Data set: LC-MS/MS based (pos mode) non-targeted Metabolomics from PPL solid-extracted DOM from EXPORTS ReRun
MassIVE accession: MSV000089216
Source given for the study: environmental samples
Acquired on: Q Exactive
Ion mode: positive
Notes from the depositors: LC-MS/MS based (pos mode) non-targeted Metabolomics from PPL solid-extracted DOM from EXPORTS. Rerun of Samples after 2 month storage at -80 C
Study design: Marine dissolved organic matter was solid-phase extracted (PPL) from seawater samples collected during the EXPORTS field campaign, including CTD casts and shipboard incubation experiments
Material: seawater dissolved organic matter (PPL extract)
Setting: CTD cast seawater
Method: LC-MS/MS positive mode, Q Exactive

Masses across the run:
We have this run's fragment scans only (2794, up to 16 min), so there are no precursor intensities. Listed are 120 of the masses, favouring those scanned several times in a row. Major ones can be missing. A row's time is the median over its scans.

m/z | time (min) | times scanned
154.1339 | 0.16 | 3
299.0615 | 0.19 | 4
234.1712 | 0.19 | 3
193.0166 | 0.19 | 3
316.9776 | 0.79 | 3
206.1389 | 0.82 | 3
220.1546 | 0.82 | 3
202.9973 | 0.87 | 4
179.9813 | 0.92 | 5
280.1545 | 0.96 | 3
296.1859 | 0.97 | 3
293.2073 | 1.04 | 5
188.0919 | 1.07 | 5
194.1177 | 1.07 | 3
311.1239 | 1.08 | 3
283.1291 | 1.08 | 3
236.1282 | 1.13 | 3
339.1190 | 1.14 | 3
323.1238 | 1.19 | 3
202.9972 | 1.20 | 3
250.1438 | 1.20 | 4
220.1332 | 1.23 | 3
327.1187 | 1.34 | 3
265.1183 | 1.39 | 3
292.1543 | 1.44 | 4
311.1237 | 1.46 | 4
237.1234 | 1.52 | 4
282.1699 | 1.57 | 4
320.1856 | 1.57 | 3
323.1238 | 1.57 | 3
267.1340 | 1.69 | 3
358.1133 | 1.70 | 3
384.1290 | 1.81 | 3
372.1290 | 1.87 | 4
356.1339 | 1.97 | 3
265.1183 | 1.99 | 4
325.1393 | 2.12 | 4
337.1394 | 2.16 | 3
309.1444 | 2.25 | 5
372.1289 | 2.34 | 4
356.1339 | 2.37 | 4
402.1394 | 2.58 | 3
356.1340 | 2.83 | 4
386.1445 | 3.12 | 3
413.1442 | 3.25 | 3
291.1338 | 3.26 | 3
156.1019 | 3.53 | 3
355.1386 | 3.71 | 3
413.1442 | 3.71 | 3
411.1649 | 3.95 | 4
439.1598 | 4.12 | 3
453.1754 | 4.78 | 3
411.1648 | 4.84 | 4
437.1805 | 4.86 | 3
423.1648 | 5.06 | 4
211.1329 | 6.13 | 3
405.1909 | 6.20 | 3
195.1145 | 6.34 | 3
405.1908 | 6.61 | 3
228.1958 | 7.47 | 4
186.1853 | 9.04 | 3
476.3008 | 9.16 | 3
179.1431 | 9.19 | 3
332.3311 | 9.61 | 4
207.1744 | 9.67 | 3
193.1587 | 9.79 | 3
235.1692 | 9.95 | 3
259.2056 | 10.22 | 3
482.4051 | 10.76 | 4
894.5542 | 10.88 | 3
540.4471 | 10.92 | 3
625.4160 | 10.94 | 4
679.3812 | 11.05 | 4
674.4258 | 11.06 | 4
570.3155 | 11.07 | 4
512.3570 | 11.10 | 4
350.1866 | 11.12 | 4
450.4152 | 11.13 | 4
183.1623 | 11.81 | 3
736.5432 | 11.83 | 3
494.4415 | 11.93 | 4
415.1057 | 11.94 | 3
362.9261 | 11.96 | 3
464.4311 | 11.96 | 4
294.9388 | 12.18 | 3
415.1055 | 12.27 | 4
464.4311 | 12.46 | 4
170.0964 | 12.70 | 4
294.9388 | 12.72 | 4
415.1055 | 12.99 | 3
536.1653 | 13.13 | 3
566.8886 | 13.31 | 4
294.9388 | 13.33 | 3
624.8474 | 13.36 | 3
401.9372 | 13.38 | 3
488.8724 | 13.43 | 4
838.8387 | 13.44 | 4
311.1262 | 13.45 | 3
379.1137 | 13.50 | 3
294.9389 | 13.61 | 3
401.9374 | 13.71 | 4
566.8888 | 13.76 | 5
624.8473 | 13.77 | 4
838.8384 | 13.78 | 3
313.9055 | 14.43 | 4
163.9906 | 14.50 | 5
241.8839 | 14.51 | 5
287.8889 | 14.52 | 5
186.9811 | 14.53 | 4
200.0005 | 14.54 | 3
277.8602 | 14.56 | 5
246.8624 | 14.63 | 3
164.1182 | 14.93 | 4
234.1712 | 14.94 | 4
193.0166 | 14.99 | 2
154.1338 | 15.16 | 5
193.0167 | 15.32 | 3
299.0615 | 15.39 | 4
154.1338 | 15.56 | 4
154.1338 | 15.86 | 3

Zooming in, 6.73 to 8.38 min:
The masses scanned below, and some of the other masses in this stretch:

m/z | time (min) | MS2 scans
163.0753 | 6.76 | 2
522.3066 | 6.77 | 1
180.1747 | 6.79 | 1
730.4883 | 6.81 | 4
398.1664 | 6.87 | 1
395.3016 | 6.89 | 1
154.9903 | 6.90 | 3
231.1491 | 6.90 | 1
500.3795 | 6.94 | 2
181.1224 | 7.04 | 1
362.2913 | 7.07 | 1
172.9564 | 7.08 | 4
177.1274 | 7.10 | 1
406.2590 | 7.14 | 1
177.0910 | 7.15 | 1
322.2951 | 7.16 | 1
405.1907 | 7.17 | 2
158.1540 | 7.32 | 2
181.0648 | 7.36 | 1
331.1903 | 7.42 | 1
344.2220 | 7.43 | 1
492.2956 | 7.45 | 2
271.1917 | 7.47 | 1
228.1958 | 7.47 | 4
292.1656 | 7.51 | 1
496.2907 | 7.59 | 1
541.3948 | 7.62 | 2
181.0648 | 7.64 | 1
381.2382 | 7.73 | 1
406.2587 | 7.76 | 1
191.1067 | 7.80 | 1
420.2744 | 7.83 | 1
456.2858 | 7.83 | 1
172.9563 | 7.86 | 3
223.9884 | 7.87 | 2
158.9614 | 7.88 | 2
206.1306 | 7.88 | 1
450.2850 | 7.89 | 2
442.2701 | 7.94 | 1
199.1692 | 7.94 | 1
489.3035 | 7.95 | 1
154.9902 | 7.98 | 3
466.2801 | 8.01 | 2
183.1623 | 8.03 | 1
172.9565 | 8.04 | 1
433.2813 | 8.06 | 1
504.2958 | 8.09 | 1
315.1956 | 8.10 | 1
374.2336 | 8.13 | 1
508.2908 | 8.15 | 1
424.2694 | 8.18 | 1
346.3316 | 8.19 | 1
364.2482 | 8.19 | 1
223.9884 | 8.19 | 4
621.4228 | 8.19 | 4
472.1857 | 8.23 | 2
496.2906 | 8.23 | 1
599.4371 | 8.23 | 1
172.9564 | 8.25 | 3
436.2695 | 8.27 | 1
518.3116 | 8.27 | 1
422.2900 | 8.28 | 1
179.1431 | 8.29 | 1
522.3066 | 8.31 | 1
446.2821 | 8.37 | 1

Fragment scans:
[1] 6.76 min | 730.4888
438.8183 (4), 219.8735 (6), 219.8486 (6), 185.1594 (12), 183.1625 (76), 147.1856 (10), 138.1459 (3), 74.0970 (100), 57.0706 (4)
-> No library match. Ranked ion formulas (unconfirmed): C42H68NO9+ 0.40. By mass alone: 74.0970 C4H12N+.

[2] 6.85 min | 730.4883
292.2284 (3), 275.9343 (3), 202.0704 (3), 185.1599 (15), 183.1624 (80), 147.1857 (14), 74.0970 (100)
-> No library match. Ranked ion formulas (unconfirmed): C42H68NO9+ 0.39. By mass alone: 74.0970 C4H12N+.

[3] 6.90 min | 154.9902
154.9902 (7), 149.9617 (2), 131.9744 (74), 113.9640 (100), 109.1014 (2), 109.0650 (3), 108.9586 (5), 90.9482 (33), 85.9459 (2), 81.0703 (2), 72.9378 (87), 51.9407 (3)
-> Likely inorganic or metal-containing ion.

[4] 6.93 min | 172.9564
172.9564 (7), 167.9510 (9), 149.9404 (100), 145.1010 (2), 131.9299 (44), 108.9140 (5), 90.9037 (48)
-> Likely inorganic or metal-containing ion.

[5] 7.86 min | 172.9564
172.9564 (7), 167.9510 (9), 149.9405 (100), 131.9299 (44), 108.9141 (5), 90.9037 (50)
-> Likely inorganic or metal-containing ion.

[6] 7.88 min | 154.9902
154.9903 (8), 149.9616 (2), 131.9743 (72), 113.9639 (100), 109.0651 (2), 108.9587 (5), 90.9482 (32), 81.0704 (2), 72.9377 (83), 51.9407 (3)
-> Likely inorganic or metal-containing ion.

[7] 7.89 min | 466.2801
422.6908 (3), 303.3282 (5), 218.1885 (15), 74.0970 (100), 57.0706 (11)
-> Tentative composition C25H40NO7+. This ion alone may not settle the call.
Annotated peaks:
- 57.0706 C4H9+
- 74.0970 C4H12N+

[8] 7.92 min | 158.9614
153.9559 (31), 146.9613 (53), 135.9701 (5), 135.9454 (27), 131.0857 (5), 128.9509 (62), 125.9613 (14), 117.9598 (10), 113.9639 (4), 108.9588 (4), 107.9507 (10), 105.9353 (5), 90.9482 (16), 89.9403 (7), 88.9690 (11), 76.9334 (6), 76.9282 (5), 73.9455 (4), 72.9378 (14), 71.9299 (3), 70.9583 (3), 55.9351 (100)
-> Likely salt cluster ion.

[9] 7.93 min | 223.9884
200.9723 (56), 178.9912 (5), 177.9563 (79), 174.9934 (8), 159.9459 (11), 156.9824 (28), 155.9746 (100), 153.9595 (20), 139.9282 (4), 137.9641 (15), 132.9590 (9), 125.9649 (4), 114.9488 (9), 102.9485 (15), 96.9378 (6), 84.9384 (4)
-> Likely inorganic or metal-containing ion.

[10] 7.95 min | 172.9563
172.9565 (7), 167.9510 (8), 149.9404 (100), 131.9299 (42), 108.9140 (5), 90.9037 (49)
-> Likely inorganic or metal-containing ion.

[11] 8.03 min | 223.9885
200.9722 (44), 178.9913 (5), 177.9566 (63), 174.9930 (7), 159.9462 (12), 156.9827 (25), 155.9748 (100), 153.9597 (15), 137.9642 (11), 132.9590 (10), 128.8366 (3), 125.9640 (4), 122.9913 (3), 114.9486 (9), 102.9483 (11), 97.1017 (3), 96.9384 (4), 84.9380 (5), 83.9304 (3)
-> Likely inorganic or metal-containing ion.

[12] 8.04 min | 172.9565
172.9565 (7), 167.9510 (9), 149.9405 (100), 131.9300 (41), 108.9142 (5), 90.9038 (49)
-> Likely inorganic or metal-containing ion.

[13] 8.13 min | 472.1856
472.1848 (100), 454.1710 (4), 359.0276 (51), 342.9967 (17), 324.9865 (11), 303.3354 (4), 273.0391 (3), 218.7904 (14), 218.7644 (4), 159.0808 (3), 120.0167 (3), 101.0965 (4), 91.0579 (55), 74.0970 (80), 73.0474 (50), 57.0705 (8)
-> Likely metal adduct ion.

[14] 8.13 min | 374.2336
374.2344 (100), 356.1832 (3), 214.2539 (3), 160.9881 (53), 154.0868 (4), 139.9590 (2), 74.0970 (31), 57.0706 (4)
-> Tentatively dodecyl-(2-hydroxy-3-sulfopropyl)-dimethylazanium, CCCCCCCCCCCC[N+](C)(C)CC(O)CS(=O)(=O)[O-] or a related isomer (C17H37NO4S, [M+Na]+).
Annotated peaks:
- 57.0706 C4H9+
- 74.0970 C4H12N+
- 154.0868 C8H12NO2+
- 160.9881 C3H6NaO4S+
- 214.2539 C14H32N+
- 374.2344 C17H37NNaO4S+ precursor

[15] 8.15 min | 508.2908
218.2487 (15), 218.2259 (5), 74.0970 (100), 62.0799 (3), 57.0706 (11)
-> Tentative composition C27H42NO8+.
Annotated peaks:
- 57.0706 C4H9+
- 74.0970 C4H12N+

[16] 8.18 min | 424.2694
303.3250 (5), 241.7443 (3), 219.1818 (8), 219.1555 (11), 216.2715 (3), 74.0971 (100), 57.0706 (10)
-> Tentative composition C23H38NO6+.
Annotated peaks:
- 57.0706 C4H9+
- 74.0971 C4H12N+

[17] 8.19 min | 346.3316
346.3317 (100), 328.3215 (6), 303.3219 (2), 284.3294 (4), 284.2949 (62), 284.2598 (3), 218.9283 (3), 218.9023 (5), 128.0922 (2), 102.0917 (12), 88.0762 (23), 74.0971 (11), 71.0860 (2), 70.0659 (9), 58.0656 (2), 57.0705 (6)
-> Tentatively 2-[2-(2-hydroxyethoxy)ethyl-tetradecylamino]ethanol, CCCCCCCCCCCCCCN(CCO)CCOCCO or a related isomer (C20H43NO3, [M+H]+).
Annotated peaks:
- 57.0705 C4H9+
- 70.0659 C4H8N+
- 74.0971 C4H12N+
- 88.0762 C4H10NO+
- 102.0917 C5H12NO+
- 284.2598 C17H34NO2+
- 284.2949 C18H38NO+
- 328.3215 C20H42NO2+
- 346.3317 C20H44NO3+ precursor

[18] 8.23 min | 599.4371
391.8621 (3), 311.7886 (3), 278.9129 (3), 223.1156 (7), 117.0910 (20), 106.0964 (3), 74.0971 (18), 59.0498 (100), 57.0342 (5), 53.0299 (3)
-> Likely PPG (10), CC(O)COC(C)COC(C)COC(C)COC(C)COC(C)COC(C)COC(C)COC(C)COC(C)CO or a close isomer (C30H62O11, [M+H]+). Class: Organooxygen compounds.
Annotated peaks:
- 57.0342 C3H5O+
- 59.0498 C3H7O+
- 117.0910 C6H13O2+
Candidates for C30H62O11 [M+H]+, with the chance of each:
- PPG (10), CC(O)COC(C)COC(C)COC(C)COC(C)COC(C)COC(C)COC(C)COC(C)COC(C)CO (0.45)
- CC(O)COC(C)COC(C)COC(C)COC(C)COCC(C)OCC(C)OCC(C)OCC(C)OCC(C)O (0.11)
- none of these (0.44)

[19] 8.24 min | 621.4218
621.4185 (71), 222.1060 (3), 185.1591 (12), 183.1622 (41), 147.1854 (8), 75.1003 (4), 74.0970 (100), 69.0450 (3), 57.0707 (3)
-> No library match. Ranked ion formulas (unconfirmed): C33H57N4O7+ 0.08. By mass alone: 74.0970 C4H12N+.

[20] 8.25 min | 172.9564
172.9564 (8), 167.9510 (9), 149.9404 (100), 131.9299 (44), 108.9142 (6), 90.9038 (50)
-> Likely inorganic or metal-containing ion.

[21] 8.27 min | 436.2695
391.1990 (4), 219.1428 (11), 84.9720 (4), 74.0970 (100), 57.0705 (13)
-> Tentative composition C24H38NO6+. This ion alone may not settle the call.
Annotated peaks:
- 57.0705 C4H9+
- 74.0970 C4H12N+

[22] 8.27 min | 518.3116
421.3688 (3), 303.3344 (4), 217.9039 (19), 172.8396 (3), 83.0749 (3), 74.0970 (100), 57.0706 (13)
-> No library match. Ranked ion formulas (unconfirmed): C29H44NO7+ 0.16. By mass alone: 74.0970 C4H12N+.

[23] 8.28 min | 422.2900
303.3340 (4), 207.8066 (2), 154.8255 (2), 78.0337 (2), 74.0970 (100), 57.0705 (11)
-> Tentative composition C24H40NO5+. A better scan would help confirm this.
Annotated peaks:
- 57.0705 C4H9+
- 74.0970 C4H12N+

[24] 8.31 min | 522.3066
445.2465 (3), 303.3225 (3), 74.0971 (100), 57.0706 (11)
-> Tentative composition C28H44NO8+.
Annotated peaks:
- 57.0706 C4H9+
- 74.0971 C4H12N+

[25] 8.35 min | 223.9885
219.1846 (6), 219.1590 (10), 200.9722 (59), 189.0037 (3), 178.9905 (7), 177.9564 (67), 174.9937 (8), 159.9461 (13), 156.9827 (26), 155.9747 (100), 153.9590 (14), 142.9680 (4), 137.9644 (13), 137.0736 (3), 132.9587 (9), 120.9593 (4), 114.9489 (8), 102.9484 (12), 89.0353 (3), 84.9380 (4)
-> Likely inorganic or metal-containing ion.

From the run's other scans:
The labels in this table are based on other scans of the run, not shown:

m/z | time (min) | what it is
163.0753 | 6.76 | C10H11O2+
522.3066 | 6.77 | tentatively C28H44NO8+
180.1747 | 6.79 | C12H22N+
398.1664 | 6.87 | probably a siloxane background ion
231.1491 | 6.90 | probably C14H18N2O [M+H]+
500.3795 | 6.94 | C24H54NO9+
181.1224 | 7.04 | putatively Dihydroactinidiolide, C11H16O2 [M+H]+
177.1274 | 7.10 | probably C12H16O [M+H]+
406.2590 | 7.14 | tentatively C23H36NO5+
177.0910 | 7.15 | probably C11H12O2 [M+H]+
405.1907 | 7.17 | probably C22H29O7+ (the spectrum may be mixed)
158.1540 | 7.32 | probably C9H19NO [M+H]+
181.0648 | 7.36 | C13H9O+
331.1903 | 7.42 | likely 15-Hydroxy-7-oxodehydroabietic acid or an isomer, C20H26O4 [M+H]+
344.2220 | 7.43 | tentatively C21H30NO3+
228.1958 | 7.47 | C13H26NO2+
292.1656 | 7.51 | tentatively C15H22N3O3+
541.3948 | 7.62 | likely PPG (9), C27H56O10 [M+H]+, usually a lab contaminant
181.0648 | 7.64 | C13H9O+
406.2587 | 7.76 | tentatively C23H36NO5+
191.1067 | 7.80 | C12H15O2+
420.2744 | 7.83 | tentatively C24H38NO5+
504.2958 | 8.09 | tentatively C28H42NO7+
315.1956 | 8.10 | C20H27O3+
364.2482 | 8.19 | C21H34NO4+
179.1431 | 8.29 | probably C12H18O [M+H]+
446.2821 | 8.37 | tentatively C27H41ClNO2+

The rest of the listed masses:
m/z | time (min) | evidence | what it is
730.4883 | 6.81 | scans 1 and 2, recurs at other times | not assigned (perhaps background, or a peak's tail)
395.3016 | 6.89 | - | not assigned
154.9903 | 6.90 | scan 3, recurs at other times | probably an inorganic or metal-containing ion (perhaps background, or a peak's tail)
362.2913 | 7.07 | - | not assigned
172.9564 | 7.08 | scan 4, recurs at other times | probably an inorganic or metal-containing ion (perhaps background, or a peak's tail)
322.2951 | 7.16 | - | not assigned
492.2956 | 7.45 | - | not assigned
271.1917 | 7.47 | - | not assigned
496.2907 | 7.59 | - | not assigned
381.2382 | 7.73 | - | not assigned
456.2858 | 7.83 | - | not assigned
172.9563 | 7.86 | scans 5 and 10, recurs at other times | probably an inorganic or metal-containing ion (perhaps background, or a peak's tail)
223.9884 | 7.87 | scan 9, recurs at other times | probably an inorganic or metal-containing ion (perhaps background, or a peak's tail)
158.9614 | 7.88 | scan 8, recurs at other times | probably a salt cluster ion (perhaps background, or a peak's tail)
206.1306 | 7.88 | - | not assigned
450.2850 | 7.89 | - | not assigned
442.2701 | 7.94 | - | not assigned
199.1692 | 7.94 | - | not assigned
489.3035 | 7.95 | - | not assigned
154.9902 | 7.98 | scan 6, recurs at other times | probably an inorganic or metal-containing ion (perhaps background, or a peak's tail)
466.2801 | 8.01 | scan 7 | tentatively C25H40NO7+
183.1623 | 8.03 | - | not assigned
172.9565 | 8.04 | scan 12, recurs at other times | probably an inorganic or metal-containing ion (perhaps background, or a peak's tail)
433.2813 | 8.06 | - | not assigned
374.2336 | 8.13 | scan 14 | tentatively dodecyl-(2-hydroxy-3-sulfopropyl)-dimethylazanium or an isomer, C17H37NO4S [M+Na]+, usually a lab contaminant
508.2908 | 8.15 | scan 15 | tentatively C27H42NO8+
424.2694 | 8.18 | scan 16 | tentatively C23H38NO6+
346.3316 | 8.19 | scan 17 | tentatively 2-[2-(2-hydroxyethoxy)ethyl-tetradecylamino]ethanol or an isomer, C20H43NO3 [M+H]+, usually a lab contaminant
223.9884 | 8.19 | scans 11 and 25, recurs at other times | probably an inorganic or metal-containing ion (perhaps background, or a peak's tail)
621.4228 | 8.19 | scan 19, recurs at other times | not assigned (perhaps background, or a peak's tail)
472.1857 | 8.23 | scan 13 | probably a metal adduct ion
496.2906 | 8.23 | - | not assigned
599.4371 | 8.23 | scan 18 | likely PPG (10) or an isomer, C30H62O11 [M+H]+, usually a lab contaminant
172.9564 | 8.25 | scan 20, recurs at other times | probably an inorganic or metal-containing ion (perhaps background, or a peak's tail)
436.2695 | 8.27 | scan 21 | tentatively C24H38NO6+
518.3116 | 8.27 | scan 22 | not assigned
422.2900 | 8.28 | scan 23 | tentatively C24H40NO5+
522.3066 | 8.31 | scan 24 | tentatively C28H44NO8+